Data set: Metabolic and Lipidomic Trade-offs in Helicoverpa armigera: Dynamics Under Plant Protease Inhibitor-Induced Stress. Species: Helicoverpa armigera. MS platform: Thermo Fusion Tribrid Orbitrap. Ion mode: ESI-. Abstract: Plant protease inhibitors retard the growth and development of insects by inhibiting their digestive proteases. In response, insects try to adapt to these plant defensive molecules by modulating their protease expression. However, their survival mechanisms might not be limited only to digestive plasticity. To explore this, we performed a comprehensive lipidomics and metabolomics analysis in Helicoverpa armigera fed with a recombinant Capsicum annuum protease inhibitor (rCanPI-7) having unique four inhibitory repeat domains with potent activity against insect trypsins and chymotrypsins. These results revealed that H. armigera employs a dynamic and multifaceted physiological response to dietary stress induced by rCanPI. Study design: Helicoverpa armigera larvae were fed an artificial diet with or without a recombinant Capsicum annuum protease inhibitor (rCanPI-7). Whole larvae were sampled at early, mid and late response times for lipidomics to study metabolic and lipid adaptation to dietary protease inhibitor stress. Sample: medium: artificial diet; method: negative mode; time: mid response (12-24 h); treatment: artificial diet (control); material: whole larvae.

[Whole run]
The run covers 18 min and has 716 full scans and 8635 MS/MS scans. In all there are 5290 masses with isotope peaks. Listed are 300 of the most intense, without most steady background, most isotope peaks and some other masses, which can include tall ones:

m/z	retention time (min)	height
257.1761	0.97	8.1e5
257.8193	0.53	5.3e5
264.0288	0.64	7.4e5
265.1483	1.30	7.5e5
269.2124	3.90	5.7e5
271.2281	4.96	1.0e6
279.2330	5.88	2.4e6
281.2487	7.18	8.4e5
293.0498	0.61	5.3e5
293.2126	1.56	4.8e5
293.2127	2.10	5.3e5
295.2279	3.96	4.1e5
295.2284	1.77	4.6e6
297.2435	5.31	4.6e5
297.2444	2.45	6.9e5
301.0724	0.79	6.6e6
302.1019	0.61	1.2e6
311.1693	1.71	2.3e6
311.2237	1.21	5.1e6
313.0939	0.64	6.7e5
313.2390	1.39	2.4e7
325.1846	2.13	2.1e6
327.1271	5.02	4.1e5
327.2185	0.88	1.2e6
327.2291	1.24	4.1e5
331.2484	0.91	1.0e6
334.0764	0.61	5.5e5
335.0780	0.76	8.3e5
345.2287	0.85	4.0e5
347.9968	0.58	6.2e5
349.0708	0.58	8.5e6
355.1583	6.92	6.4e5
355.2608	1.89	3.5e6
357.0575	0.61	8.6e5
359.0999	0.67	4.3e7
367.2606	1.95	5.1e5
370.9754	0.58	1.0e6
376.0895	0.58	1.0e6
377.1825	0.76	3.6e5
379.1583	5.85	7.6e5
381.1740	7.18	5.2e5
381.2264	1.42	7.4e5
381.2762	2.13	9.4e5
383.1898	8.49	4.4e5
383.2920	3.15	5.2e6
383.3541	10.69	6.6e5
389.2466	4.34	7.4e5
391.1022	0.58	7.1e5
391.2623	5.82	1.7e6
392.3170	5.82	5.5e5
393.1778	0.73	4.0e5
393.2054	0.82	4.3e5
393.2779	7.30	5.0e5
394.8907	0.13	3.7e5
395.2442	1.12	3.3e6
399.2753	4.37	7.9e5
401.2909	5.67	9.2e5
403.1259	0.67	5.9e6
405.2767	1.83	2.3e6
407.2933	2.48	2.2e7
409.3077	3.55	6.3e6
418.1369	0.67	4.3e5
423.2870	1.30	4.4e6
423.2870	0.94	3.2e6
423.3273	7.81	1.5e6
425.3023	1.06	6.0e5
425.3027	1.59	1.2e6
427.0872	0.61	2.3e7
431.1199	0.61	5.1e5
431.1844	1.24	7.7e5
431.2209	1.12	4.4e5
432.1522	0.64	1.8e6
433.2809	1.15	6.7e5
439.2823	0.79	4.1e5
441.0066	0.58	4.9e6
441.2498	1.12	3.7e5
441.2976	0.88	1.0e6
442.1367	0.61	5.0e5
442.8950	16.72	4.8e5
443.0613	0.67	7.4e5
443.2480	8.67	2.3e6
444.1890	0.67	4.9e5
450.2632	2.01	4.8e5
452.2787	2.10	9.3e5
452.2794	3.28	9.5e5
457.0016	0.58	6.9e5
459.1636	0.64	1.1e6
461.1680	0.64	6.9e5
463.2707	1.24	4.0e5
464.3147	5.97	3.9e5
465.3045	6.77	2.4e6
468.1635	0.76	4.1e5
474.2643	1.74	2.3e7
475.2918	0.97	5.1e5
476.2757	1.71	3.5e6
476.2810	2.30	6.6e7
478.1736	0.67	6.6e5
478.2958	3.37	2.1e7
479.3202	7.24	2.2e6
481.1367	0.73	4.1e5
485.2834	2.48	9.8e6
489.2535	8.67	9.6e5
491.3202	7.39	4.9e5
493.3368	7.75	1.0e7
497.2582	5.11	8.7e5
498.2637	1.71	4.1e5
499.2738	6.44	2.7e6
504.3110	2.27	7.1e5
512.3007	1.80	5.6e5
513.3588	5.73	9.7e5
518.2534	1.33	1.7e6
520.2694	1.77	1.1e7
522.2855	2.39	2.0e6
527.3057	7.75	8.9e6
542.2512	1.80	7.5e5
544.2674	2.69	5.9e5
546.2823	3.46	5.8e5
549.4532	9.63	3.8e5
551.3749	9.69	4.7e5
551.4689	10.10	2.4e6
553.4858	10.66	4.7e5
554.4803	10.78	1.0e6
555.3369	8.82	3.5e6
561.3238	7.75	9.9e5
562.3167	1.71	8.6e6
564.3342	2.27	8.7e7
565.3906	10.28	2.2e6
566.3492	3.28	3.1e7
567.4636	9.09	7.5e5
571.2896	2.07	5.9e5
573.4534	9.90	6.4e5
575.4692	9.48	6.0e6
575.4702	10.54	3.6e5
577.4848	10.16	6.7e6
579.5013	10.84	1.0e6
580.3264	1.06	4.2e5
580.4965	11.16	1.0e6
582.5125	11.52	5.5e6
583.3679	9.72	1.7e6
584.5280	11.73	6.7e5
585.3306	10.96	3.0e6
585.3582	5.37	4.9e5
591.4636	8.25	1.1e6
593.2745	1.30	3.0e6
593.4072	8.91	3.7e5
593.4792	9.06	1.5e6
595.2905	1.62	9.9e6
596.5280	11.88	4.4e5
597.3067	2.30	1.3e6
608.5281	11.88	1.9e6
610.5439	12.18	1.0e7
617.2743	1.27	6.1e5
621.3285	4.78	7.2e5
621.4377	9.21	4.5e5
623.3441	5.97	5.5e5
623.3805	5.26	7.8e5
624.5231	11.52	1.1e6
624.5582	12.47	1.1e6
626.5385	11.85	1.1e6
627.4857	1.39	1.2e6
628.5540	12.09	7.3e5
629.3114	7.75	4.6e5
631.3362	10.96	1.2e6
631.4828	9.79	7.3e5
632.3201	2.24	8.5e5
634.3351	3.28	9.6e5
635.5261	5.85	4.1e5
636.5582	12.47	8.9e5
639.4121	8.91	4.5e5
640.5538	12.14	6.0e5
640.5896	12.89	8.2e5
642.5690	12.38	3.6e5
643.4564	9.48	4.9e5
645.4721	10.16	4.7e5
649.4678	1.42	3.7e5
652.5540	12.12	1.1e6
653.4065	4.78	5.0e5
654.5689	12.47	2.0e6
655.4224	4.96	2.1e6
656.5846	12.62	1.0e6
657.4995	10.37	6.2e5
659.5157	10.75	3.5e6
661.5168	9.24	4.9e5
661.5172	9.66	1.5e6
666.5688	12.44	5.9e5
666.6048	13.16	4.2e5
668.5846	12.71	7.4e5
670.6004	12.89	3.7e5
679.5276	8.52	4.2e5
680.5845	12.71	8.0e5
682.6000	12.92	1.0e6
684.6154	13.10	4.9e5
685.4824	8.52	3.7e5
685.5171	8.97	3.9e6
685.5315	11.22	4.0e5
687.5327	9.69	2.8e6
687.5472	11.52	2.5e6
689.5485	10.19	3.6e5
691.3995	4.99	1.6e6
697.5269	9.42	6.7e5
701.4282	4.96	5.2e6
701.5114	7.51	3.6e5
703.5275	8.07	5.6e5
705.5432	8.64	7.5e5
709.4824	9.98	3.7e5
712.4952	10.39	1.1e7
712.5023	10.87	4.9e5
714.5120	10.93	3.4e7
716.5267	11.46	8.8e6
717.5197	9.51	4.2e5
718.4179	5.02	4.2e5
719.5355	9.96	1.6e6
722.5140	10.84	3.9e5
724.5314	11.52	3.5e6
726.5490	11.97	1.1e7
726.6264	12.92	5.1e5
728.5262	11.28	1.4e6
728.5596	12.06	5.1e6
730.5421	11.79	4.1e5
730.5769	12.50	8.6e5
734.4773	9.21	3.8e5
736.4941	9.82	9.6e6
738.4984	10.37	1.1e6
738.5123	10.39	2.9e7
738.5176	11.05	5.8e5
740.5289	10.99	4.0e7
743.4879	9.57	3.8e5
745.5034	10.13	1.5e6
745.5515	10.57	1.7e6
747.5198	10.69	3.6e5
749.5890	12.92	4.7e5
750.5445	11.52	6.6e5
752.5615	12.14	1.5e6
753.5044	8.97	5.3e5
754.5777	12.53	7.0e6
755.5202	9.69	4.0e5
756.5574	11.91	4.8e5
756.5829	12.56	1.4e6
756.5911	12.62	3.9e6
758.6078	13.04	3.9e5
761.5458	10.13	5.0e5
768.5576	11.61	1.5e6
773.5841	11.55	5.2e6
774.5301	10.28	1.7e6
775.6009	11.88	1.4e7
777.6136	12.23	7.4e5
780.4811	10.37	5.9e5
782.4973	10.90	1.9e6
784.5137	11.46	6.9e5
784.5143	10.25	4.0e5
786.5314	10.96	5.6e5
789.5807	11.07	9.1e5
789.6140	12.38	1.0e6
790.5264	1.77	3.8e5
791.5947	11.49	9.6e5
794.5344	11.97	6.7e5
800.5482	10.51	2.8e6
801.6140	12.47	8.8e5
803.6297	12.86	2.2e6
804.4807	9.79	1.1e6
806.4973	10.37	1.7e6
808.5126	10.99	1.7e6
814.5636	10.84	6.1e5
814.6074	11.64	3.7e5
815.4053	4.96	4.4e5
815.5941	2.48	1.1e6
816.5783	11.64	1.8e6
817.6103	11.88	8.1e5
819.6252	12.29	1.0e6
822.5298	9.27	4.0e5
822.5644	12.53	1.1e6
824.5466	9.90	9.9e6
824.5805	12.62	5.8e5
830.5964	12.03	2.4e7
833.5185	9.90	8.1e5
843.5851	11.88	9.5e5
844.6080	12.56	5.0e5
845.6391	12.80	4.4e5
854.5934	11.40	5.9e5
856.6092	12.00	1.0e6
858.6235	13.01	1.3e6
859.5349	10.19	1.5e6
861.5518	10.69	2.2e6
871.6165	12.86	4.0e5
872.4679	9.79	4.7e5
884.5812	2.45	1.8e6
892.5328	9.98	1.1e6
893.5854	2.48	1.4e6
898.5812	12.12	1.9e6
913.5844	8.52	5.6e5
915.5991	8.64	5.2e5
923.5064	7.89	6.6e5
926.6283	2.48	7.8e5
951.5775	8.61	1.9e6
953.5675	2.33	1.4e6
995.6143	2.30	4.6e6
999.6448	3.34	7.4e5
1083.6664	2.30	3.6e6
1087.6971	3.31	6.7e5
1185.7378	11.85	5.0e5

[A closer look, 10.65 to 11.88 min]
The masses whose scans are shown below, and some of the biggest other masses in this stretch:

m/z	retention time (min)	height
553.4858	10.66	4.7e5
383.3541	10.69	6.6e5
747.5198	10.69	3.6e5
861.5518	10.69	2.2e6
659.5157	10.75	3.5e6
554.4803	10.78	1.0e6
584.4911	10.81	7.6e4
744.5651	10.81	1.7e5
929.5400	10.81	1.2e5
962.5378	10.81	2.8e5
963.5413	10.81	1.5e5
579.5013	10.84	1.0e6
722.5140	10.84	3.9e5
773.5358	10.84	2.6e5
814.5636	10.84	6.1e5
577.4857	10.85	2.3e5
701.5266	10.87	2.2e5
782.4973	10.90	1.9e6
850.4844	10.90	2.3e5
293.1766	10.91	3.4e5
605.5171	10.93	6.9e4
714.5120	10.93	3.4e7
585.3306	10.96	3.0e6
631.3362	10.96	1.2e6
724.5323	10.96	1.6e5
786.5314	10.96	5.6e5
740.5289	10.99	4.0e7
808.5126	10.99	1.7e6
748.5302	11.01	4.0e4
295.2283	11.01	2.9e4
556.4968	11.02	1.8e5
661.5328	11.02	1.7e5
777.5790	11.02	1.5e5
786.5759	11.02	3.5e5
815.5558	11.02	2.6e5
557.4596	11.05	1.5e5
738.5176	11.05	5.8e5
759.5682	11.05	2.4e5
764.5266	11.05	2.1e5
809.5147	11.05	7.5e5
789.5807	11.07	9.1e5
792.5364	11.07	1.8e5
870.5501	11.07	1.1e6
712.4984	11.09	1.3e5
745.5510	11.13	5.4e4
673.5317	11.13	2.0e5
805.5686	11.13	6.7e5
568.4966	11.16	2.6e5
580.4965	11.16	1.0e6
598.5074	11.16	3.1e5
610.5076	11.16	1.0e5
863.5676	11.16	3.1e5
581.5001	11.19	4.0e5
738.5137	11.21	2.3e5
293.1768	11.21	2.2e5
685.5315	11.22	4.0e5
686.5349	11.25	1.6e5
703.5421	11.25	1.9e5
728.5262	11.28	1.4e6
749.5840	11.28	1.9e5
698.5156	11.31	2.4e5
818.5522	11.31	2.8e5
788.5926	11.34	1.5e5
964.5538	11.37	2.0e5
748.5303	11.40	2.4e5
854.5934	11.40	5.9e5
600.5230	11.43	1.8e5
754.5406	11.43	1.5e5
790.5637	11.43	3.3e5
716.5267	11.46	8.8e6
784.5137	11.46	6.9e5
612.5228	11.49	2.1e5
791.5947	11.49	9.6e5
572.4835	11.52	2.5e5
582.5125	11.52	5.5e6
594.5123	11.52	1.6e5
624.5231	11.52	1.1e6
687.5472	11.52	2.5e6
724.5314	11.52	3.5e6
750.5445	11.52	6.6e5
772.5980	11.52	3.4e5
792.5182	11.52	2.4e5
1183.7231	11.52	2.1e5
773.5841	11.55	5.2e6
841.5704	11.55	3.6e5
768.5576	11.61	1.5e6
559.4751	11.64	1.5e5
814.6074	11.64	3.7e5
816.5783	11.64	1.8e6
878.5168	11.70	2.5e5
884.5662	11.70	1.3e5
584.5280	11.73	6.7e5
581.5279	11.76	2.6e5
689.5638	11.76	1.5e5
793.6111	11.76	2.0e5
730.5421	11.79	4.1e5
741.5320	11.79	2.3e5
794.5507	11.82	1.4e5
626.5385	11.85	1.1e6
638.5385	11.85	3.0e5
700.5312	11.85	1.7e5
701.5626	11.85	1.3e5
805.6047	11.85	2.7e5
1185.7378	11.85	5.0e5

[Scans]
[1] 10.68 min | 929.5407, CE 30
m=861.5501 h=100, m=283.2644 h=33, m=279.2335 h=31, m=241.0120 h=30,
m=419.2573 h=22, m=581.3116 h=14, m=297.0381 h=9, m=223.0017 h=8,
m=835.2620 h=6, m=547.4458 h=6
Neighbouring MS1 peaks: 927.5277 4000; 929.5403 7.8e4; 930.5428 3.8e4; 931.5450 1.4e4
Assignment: Probably PI 36:2, C45H83O13P, as [M-H+HCOONa]-. This ion alone may not settle the call.
Fragment ions: 279.2335 C18H31O2-; 283.2644 C18H35O2-; 581.3116 C27H50O11P-

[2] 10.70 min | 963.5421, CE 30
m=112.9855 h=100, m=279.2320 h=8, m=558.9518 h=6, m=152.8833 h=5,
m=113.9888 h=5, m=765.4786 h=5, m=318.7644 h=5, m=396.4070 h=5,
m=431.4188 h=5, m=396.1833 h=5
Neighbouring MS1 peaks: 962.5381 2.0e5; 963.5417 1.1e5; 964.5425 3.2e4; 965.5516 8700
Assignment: Probably PI 35:1, C44H83O13P, as [M+CF3COO]-. This ion alone may not settle the call.
Fragment ions: 112.9855 C2F3O2-

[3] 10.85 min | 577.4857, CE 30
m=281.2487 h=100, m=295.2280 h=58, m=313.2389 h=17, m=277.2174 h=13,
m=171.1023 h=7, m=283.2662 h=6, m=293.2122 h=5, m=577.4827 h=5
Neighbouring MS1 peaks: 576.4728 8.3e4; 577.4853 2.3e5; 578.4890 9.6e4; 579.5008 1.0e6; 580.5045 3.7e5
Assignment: Ion formula C36H65O5-; adduct and structure open.
Fragment ions: 171.1023 C9H15O3-; 277.2174 C18H29O2-; 281.2487 C18H33O2-; 293.2122 C18H29O3-; 295.2280 C18H31O3-; 313.2389 C18H33O4-; 577.4827 C36H65O5- precursor

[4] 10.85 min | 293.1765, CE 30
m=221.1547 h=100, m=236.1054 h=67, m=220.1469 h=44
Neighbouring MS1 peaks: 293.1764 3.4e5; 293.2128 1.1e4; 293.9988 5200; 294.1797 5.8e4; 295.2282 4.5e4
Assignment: Level 4: C17H25O4-.
Fragment ions: 220.1469 C14H20O2-•; 221.1547 C14H21O2- loss of C3H4O2; 236.1054 C13H16O4-•

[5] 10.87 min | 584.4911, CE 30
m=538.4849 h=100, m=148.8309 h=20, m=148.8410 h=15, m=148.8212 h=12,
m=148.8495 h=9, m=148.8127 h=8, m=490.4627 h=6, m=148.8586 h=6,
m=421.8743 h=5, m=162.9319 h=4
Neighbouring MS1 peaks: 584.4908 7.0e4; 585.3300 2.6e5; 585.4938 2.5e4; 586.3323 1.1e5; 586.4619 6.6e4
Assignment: Tentative composition C34H66NO6-. A better scan would help confirm this.
Fragment ions: 490.4627 C32H60NO2- loss of C2H6O4; 538.4849 C33H64NO4- loss of CH2O2

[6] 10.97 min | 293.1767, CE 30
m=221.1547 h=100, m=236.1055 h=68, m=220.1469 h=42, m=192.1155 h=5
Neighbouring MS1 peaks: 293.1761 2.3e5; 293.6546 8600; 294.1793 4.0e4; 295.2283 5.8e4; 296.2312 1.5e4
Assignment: Formula only (level 4): ion C17H25O4-; adduct uncertain.
Fragment ions: 220.1469 C14H20O2-•; 221.1547 C14H21O2- loss of C3H4O2; 236.1055 C13H16O4-•

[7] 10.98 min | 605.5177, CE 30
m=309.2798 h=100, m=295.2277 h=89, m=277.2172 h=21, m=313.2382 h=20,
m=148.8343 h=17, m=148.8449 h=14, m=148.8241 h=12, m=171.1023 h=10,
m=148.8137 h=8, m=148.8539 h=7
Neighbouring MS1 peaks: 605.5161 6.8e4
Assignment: Tentative composition C38H69O5-.
Fragment ions: 171.1023 C9H15O3-; 277.2172 C18H29O2-; 295.2277 C18H31O3-; 309.2798 C20H37O2-; 313.2382 C18H33O4-

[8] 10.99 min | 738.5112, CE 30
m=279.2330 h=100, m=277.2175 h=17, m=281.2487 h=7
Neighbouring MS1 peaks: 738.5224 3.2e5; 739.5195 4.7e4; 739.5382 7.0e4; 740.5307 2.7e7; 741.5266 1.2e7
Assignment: [M-H]- of PE 18:2_18:2, C41H74NO8P (rule-based lipid annotation). Double-bond positions are not determined.
Fragment ions: 277.2175 C18H29O2-; 279.2330 C18H31O2-; 281.2487 C18H33O2-

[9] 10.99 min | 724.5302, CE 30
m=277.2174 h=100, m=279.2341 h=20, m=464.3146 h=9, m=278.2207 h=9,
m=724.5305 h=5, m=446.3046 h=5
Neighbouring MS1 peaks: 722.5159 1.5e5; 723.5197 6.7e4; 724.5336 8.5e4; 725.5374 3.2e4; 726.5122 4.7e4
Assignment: Lipid PE O-36:4 (C41H76NO7P, [M-H]-); chains and positions are not fixed.
Fragment ions: 277.2174 C18H29O2-; 279.2341 C18H31O2-; 446.3046 C23H45NO5P-; 464.3146 C23H47NO6P-; 724.5305 C41H75NO7P- precursor

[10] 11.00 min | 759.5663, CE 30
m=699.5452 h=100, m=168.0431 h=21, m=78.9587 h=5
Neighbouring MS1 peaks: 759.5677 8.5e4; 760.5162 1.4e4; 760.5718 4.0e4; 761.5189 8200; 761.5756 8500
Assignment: Fragments are those of a sphingomyelin. Mass fits SM 35:2;O2, C40H79N2O6P, as [M+HCOO]-. Sum composition; the individual chains are not resolved.
Fragment ions: 78.9587 O3P-; 168.0431 C4H11NO4P-; 699.5452 C39H76N2O6P- loss of C2H4O2

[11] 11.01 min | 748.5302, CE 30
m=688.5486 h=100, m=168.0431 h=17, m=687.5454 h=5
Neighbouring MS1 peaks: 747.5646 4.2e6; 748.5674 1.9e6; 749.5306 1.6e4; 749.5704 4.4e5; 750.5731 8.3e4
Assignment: Tentative composition C43H75NO7P-. The spectrum may be mixed.

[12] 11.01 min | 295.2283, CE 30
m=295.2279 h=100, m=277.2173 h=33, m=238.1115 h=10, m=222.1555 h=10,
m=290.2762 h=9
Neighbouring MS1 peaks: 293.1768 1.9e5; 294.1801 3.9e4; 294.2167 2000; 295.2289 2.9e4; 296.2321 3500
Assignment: Ion formula C18H31O3-; adduct and structure open. Class: Fatty Acyls. May be an in-source fragment.
Fragment ions: 277.2173 C18H29O2- loss of H2O; 295.2279 C18H31O3- precursor

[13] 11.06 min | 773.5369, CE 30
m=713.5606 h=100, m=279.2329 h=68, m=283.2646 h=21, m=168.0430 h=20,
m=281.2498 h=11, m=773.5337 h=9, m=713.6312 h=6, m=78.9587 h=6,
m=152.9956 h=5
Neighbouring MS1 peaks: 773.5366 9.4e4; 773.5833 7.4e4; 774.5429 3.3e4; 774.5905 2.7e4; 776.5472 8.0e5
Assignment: [M-H]- of PG 36:2, C42H79O10P (rule-based lipid annotation).
Fragment ions: 78.9587 O3P-; 152.9956 C3H6O5P-; 168.0430 C8H8O4-•; 279.2329 C18H31O2-; 281.2498 C18H33O2-; 283.2646 C18H35O2-; 773.5337 C42H78O10P- precursor

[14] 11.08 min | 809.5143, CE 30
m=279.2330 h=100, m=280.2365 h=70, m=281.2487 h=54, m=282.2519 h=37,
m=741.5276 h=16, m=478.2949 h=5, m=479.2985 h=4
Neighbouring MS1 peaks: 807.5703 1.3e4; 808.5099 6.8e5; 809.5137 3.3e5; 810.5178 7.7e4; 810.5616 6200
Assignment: Tentative composition C42H79ClO10P-.
Fragment ions: 279.2330 C18H31O2-; 281.2487 C18H33O2-

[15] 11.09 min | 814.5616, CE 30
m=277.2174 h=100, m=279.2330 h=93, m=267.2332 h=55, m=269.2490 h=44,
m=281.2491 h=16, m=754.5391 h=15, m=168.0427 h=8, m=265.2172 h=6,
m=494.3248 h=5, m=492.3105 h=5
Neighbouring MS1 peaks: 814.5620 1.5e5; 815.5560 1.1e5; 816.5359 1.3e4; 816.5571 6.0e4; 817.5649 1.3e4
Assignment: Lipid: PC 35:3 (C43H80NO8P, [M+HCOO]-). Sum composition; the individual chains are not resolved.
Fragment ions: 168.0427 C4H11NO4P-; 265.2172 C17H29O2-; 267.2332 C17H31O2-; 269.2490 C17H33O2-; 277.2174 C18H29O2-; 279.2330 C18H31O2-; 281.2491 C18H33O2-; 492.3105 C24H47NO7P-; 494.3248 C24H49NO7P-; 754.5391 C42H77NO8P- loss of C2H4O2

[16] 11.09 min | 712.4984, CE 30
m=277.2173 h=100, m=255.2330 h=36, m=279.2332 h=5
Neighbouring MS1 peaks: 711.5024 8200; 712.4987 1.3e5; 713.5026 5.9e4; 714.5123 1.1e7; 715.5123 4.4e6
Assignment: C39H71NO8P-; most likely C39H72NO8P as [M-H]-. No structure assigned. Class: Glycerophospholipids.
Fragment ions: 255.2330 C16H31O2-; 277.2173 C18H29O2-; 279.2332 C18H31O2-

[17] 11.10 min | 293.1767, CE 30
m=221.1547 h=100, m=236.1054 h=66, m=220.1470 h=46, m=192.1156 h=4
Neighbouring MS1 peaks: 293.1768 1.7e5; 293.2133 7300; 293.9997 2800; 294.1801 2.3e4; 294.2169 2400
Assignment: Formula only (level 4): ion C17H25O4-; adduct uncertain.
Fragment ions: 220.1470 C14H20O2-•; 221.1547 C14H21O2- loss of C3H4O2; 236.1054 C13H16O4-•

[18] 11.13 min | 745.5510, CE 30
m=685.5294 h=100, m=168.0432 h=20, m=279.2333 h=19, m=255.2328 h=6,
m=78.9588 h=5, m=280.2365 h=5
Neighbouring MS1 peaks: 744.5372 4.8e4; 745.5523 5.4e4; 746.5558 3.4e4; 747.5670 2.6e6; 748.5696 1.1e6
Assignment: Level 3: SM 34:2;O2 | C39H77N2O6P | [M+HCOO]-.
Fragment ions: 78.9588 O3P-; 168.0432 C4H11NO4P-; 255.2328 C16H31O2-; 279.2333 C18H31O2-; 685.5294 C38H74N2O6P- loss of C2H4O2

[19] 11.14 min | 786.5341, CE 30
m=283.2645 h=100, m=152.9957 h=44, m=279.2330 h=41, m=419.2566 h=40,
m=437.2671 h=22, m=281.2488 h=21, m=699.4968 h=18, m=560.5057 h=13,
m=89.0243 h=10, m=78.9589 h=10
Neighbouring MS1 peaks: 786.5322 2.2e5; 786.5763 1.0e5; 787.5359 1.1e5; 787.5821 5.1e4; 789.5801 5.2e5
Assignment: Lipid: PS 36:2 (C42H78NO10P, [M-H]-). Only the total of carbons and double bonds is known.
Fragment ions: 78.9589 O3P-; 89.0243 C3H5O3-; 152.9957 C3H6O5P-; 279.2330 C18H31O2-; 281.2488 C18H33O2-; 283.2645 C18H35O2-; 419.2566 C21H40O6P-; 437.2671 C21H42O7P-; 560.5057 C36H66NO3-; 699.4968 C39H72O8P- loss of C3H5NO2

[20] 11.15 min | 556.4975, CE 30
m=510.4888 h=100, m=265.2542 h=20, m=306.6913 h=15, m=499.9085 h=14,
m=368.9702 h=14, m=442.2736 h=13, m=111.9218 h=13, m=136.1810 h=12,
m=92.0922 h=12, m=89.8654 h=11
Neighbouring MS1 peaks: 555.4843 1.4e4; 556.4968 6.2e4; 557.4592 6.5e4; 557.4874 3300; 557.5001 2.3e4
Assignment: Probably Cer 32:0;O2, C32H65NO3, as [M+HCOO]-. A better scan would help confirm this.
Fragment ions: 265.2542 C18H33O-; 510.4888 C32H64NO3- loss of CH2O2

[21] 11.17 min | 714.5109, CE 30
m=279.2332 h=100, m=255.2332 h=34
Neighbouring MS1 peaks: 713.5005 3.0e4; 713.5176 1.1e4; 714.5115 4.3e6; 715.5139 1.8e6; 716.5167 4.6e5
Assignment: Lipid: PE 16:0_18:2 (C39H74NO8P, [M-H]-). Chain lengths come from the fragments; sn-positions and double-bond positions are open.
Fragment ions: 255.2332 C16H31O2-; 279.2332 C18H31O2-

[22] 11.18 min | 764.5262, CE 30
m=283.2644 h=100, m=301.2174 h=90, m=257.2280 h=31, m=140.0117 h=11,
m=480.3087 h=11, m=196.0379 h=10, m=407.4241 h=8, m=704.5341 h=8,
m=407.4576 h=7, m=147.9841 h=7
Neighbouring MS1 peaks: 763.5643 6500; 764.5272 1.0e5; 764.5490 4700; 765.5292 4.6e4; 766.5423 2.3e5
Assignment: The fragments point to phosphatidylethanolamine: PE 18:0_20:5, C43H76NO8P, [M-H]-. Double-bond positions are not determined.
Fragment ions: 140.0117 C2H7NO4P-; 196.0379 C5H11NO5P-; 257.2280 C19H29-; 283.2644 C18H35O2-; 301.2174 C20H29O2-; 407.4241 C28H55O-; 480.3087 C23H47NO7P-

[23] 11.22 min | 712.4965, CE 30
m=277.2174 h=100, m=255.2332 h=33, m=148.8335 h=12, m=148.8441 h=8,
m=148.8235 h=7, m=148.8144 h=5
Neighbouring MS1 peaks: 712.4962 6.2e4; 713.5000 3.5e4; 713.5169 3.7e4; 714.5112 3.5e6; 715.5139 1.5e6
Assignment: C39H71NO8P-; most likely C39H72NO8P as [M-H]-. No structure assigned. Class: Glycerophospholipids.
Fragment ions: 255.2332 C16H31O2-; 277.2174 C18H29O2-

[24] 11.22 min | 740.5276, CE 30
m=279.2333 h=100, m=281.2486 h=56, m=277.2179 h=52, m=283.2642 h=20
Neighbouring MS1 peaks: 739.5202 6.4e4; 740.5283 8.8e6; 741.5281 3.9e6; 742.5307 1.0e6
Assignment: Lipid: PE 36:3 (C41H76NO8P, [M-H]-).
Fragment ions: 277.2179 C18H29O2-; 279.2333 C18H31O2-; 281.2486 C18H33O2-; 283.2642 C18H35O2-

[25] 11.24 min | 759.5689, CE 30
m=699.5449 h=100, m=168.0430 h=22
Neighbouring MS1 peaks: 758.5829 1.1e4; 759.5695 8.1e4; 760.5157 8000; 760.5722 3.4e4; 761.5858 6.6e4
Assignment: sphingomyelin; SM 35:2;O2; C40H79N2O6P; [M+HCOO]-. Only the total of carbons and double bonds is known.
Fragment ions: 168.0430 C4H11NO4P-; 699.5449 C39H76N2O6P- loss of C2H4O2

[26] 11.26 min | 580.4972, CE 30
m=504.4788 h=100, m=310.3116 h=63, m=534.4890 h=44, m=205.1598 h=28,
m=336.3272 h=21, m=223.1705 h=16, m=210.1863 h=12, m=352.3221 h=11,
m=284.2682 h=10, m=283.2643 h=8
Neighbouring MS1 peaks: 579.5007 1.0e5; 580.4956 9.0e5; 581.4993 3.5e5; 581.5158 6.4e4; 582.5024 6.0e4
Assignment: Tentative composition C35H66NO5-. Class: Fatty Acyls.
Fragment ions: 205.1598 C14H21O-; 210.1863 C13H24NO-; 223.1705 C14H23O2-; 283.2643 C18H35O2-; 310.3116 C20H40NO-; 336.3272 C22H42NO-; 352.3221 C22H42NO2-; 504.4788 C33H62NO2- loss of C2H4O3; 534.4890 C34H64NO3- loss of CH2O2

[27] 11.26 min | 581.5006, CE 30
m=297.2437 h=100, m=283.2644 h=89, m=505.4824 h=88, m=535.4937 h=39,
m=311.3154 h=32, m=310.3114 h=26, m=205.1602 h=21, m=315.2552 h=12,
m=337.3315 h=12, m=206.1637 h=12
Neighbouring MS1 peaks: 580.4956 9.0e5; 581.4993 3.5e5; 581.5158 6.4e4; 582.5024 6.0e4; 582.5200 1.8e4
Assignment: Tentative composition C35H66NO5-. The selected precursor is its M+1 isotope peak.

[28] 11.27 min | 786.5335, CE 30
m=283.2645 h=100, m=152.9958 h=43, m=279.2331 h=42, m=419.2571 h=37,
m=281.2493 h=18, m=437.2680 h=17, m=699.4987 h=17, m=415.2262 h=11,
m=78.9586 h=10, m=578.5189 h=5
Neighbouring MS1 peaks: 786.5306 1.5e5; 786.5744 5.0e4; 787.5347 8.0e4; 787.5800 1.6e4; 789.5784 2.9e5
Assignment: Comes out with scan 24, and together they fit one molecule, C41H76NO8P, as [M-H]- there and [M+HCOO]- here. From this scan alone: PS 36:2, C42H78NO10P, [M-H]-; phosphatidylserine by its class-specific fragments.
Fragment ions: 78.9586 O3P-; 152.9958 C3H6O5P-; 279.2331 C18H31O2-; 281.2493 C18H33O2-; 283.2645 C18H35O2-; 419.2571 C21H40O6P-; 437.2680 C21H42O7P-; 699.4987 C39H72O8P- loss of C3H5NO2

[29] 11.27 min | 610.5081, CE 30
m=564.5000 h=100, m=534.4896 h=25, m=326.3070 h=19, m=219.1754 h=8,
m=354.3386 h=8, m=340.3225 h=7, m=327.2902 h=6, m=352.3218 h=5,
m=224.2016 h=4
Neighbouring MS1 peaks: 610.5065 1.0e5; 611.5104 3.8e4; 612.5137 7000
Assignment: Ion formula C36H68NO6-; adduct and structure open.
Fragment ions: 219.1754 C15H23O-; 224.2016 C14H26NO-; 326.3070 C20H40NO2-; 327.2902 C20H39O3-; 340.3225 C21H42NO2-; 352.3218 C22H42NO2-; 354.3386 C22H44NO2-; 534.4896 C34H64NO3- loss of C2H4O3; 564.5000 C35H66NO4- loss of CH2O2

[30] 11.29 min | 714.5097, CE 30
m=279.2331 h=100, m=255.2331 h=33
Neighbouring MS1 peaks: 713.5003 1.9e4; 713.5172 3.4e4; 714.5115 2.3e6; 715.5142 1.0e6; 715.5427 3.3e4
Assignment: Level 3: PE 16:0_18:2 | C39H74NO8P | [M-H]-. Chain lengths come from the fragments; sn-positions and double-bond positions are open.
Fragment ions: 255.2331 C16H31O2-; 279.2331 C18H31O2-

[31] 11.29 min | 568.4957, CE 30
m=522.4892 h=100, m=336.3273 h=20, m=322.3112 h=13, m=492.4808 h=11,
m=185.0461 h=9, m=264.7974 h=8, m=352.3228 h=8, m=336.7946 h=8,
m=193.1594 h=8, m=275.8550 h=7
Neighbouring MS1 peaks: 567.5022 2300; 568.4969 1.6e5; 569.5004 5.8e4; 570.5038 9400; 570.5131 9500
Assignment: Ion formula C34H66NO5-; adduct and structure open. Class: Sphingolipids.
Fragment ions: 185.0461 C8H9O5-; 193.1594 C13H21O-; 322.3112 C21H40NO-; 336.3273 C22H42NO-; 352.3228 C22H42NO2-; 492.4808 C32H62NO2- loss of C2H4O3; 522.4892 C33H64NO3- loss of CH2O2

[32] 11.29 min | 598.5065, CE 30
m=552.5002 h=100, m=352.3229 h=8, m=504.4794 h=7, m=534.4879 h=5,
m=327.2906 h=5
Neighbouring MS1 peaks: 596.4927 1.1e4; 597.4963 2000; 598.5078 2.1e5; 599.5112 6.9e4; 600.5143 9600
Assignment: Ion formula C35H68NO6-; adduct and structure open.
Fragment ions: 327.2906 C20H39O3-; 352.3229 C22H42NO2-; 504.4794 C33H62NO2- loss of C2H6O4; 534.4879 C34H64NO3- loss of CH2O2 + H2O; 552.5002 C34H66NO4- loss of CH2O2

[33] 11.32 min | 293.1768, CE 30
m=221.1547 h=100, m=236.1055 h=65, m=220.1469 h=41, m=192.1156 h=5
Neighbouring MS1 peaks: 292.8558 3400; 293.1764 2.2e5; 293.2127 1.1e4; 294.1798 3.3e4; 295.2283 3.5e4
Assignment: Level 4: C17H25O4-.
Fragment ions: 220.1469 C14H20O2-•; 221.1547 C14H21O2- loss of C3H4O2; 236.1055 C13H16O4-•

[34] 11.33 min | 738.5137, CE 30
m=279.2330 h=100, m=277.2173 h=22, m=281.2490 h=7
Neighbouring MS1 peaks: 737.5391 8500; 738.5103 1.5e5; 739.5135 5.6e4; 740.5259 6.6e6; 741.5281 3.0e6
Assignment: C41H73NO8P-; most likely C41H74NO8P as [M-H]-. No structure assigned. Class: Glycerophospholipids.
Fragment ions: 277.2173 C18H29O2-; 279.2330 C18H31O2-; 281.2490 C18H33O2-

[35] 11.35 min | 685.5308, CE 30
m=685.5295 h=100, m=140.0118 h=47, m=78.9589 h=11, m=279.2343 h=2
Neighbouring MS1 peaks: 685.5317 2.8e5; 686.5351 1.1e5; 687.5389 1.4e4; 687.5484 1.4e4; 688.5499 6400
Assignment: Tentatively the lipid PE-Cer 36:2;O2 (C38H75N2O6P, [M-H]-).
Fragment ions: 78.9589 O3P-; 140.0118 C2H7NO4P-; 279.2343 C18H31O2-; 685.5295 C38H74N2O6P- precursor

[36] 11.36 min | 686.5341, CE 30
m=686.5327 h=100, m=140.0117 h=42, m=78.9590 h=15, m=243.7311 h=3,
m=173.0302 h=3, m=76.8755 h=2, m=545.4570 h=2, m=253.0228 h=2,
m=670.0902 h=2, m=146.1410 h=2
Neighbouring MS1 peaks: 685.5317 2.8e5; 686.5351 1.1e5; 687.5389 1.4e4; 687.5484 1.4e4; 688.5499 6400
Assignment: Probably PE-Cer 36:2;O2, C38H75N2O6P, as [M-H]-. The selected precursor is its M+1 isotope peak.

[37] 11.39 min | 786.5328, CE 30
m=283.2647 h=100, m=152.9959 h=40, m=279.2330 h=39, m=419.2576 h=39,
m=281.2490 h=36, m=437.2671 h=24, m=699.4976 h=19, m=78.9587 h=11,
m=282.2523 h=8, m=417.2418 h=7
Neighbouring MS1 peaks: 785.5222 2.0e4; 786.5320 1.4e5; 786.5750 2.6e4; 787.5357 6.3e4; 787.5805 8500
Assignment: Appears at about the same time as scan 24, and together they fit one molecule, C41H76NO8P, as [M-H]- there and [M+HCOO]- here. Going by this scan only: Level 3: PS 36:2 | C42H78NO10P | [M-H]-. Sum composition; the individual chains are not resolved.
Fragment ions: 78.9587 O3P-; 152.9959 C3H6O5P-; 279.2330 C18H31O2-; 281.2490 C18H33O2-; 283.2647 C18H35O2-; 437.2671 C21H42O7P-; 699.4976 C39H72O8P- loss of C3H5NO2

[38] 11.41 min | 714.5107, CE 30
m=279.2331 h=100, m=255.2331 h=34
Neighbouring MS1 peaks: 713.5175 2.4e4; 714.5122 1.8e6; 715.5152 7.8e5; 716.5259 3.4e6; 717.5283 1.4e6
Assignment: Level 3: PE 16:0_18:2 | C39H74NO8P | [M-H]-. Chain lengths come from the fragments; sn-positions and double-bond positions are open.
Fragment ions: 255.2331 C16H31O2-; 279.2331 C18H31O2-

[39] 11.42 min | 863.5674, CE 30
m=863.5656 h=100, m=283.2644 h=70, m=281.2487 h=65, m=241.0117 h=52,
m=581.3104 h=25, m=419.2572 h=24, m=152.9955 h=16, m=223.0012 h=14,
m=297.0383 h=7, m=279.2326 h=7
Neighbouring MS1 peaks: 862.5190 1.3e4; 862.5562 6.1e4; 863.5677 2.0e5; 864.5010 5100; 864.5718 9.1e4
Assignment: Lipid: PI 18:0_18:1 (C45H85O13P, [M-H]-). Chain lengths come from the fragments; sn-positions and double-bond positions are open.
Fragment ions: 152.9955 C3H6O5P-; 223.0012 C6H8O7P-; 241.0117 C6H10O8P-; 279.2326 C18H31O2-; 281.2487 C18H33O2-; 283.2644 C18H35O2-; 297.0383 C9H14O9P-; 581.3104 C27H50O11P-; 863.5656 C45H84O13P- precursor

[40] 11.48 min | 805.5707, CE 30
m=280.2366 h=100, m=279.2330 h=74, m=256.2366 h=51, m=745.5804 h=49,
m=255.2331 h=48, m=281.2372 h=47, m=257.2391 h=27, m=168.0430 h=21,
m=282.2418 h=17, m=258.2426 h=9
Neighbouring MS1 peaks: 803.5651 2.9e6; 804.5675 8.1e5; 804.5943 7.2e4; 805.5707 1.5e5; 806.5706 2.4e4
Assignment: Tentative composition C42H82N2O10P-. This ion alone may not settle the call.

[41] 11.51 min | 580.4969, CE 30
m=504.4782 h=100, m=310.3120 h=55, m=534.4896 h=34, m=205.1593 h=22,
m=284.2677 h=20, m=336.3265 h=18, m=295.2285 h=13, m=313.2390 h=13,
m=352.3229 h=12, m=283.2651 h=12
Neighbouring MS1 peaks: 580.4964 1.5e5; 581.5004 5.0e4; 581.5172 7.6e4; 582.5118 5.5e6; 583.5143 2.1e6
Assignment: Tentative composition C35H66NO5-.
Fragment ions: 205.1593 C14H21O-; 283.2651 C18H35O2-; 295.2285 C18H31O3-; 310.3120 C20H40NO-; 313.2390 C18H33O4-; 336.3265 C22H42NO-; 352.3229 C22H42NO2-; 504.4782 C33H62NO2- loss of C2H4O3; 534.4896 C34H64NO3- loss of CH2O2

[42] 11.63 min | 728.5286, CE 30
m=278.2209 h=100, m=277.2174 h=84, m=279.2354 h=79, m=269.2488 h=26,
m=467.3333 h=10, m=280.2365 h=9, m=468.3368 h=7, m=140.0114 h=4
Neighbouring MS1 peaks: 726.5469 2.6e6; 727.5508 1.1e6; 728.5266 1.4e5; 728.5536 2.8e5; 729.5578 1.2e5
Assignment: Ion formula C40H75NO8P-; adduct and structure open. A better scan would help confirm this. The spectrum may be mixed.

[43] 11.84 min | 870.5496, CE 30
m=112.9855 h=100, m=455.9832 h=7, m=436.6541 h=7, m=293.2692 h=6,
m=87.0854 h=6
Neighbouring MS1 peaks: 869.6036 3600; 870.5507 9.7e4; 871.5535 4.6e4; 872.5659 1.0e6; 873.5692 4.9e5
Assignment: Tentative composition C46H81NO12P-. A better scan would help confirm this. Much of the strong signal is not assigned to this ion.

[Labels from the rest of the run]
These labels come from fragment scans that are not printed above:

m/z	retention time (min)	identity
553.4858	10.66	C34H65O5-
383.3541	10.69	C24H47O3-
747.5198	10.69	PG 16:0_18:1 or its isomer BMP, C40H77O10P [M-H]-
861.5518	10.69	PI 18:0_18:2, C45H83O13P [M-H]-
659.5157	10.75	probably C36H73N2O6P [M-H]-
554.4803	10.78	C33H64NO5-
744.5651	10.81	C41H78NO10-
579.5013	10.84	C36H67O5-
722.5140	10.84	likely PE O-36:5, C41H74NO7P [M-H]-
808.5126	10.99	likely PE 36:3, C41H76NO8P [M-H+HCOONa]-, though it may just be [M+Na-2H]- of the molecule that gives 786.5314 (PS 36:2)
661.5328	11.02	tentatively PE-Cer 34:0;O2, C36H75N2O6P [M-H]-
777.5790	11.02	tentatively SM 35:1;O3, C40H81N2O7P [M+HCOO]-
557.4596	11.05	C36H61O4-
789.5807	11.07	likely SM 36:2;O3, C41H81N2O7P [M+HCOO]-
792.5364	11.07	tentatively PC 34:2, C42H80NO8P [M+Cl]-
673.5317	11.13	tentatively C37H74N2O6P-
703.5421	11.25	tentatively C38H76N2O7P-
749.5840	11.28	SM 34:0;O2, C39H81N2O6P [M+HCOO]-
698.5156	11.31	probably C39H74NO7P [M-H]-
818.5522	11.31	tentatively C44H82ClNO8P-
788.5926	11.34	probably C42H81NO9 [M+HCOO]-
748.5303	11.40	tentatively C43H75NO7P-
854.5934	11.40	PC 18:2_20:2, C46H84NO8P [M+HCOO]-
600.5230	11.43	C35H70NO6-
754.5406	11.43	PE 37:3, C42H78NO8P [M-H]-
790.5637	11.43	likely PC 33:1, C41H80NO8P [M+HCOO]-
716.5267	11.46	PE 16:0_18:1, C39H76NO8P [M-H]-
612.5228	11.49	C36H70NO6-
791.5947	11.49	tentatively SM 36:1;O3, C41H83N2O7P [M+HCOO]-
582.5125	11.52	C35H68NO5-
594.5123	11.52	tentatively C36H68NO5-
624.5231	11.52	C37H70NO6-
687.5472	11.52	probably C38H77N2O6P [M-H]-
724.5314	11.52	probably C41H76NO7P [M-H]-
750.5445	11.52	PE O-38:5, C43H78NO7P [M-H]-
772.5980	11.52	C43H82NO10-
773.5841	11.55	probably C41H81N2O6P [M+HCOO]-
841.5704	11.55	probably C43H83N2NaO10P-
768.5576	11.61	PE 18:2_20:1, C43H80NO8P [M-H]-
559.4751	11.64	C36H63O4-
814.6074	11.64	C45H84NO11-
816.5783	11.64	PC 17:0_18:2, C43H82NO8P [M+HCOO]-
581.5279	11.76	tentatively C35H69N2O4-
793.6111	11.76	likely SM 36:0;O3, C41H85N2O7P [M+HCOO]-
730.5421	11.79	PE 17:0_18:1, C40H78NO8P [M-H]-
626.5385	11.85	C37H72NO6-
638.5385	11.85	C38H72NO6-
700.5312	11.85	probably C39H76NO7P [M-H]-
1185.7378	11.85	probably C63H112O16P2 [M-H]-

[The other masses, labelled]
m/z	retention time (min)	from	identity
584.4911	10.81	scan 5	tentatively C34H66NO6-
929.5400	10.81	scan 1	likely PI 36:2, C45H83O13P [M-H+HCOONa]-
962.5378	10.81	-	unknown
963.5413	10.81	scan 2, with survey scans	probably an isotope peak of 962.5378, and not the ion that its scan alone suggests
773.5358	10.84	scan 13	PG 36:2 or its isomer BMP, C42H79O10P [M-H]-
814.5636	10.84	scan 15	PC 35:3, C43H80NO8P [M+HCOO]-
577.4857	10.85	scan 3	C36H65O5-
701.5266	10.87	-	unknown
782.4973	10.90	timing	probably [M-H+HCOONa]- of the molecule that gives 714.5120 (PE 16:0_18:2)
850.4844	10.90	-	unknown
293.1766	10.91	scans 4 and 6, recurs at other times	C17H25O4- (perhaps background, or a peak's tail)
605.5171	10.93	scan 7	tentatively C38H69O5-
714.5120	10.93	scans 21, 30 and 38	PE 16:0_18:2, C39H74NO8P [M-H]-
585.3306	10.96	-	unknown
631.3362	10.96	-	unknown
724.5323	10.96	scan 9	PE O-36:4, C41H76NO7P [M-H]-
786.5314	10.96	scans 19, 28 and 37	PS 36:2, C42H78NO10P [M-H]-
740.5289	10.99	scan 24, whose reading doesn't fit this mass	unknown
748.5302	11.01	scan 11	tentatively C43H75NO7P- (the spectrum may be mixed)
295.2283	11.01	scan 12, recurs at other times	C18H31O3- (perhaps background, or a peak's tail)
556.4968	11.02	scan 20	likely Cer 32:0;O2, C32H65NO3 [M+HCOO]-
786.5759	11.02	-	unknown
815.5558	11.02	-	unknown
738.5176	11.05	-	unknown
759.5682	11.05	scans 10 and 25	SM 35:2;O2, C40H79N2O6P [M+HCOO]-
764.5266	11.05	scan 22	PE 18:0_20:5, C43H76NO8P [M-H]-
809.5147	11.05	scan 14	tentatively C42H79ClO10P-
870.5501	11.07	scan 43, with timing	tentatively C46H81NO12P- (the spectrum may be mixed), though it may just be [M+CF3COO]- of the molecule that gives 792.5364 (tentatively PC 34:2)
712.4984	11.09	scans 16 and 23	probably C39H72NO8P [M-H]-
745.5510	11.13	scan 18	SM 34:2;O2, C39H77N2O6P [M+HCOO]-
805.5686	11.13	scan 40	tentatively C42H82N2O10P-
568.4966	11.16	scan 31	C34H66NO5-
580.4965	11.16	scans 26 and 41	tentatively C35H66NO5-
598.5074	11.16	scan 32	C35H68NO6-
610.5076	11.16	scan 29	C36H68NO6-
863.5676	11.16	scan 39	PI 18:0_18:1, C45H85O13P [M-H]-
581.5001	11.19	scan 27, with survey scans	probably an isotope peak of 580.4965
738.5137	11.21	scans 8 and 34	PE 18:2_18:2, C41H74NO8P [M-H]-
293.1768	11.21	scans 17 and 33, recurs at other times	C17H25O4- (perhaps background, or a peak's tail)
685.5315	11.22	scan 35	tentatively PE-Cer 36:2;O2, C38H75N2O6P [M-H]-
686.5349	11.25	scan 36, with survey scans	probably an isotope peak of 685.5315
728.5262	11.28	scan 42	probably C40H75NO8P- (the spectrum may be mixed)
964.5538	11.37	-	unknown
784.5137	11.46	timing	probably [M-H+HCOONa]- of the molecule that gives 716.5267 (PE 16:0_18:1)
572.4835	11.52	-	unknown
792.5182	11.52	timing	probably [M-H+HCOONa]- of the molecule that gives 724.5314 (C41H76NO7P)
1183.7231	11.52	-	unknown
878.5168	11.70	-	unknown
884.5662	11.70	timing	probably [M+HCOO+HCOONa]- of the molecule that gives 816.5783 (PC 17:0_18:2)
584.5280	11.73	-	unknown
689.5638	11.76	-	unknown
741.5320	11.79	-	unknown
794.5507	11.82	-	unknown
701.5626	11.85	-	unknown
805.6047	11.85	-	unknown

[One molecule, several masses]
- At 10.93 min, 2 masses probably come from one molecule, PE 16:0_18:2 (C39H74NO8P): 714.5120 [M-H]- and 782.4973 [M-H+HCOONa]-.
- At 11.46 min, 2 masses probably come from one molecule, PE 16:0_18:1 (C39H76NO8P): 716.5267 [M-H]- and 784.5137 [M-H+HCOONa]-.
- At 11.52 min, 2 masses probably come from one molecule, C41H76NO7P: 724.5314 [M-H]- and 792.5182 [M-H+HCOONa]-.
- At 11.64 min, 2 masses probably come from one molecule, PC 17:0_18:2 (C43H82NO8P): 816.5783 [M+HCOO]- and 884.5662 [M+HCOO+HCOONa]-.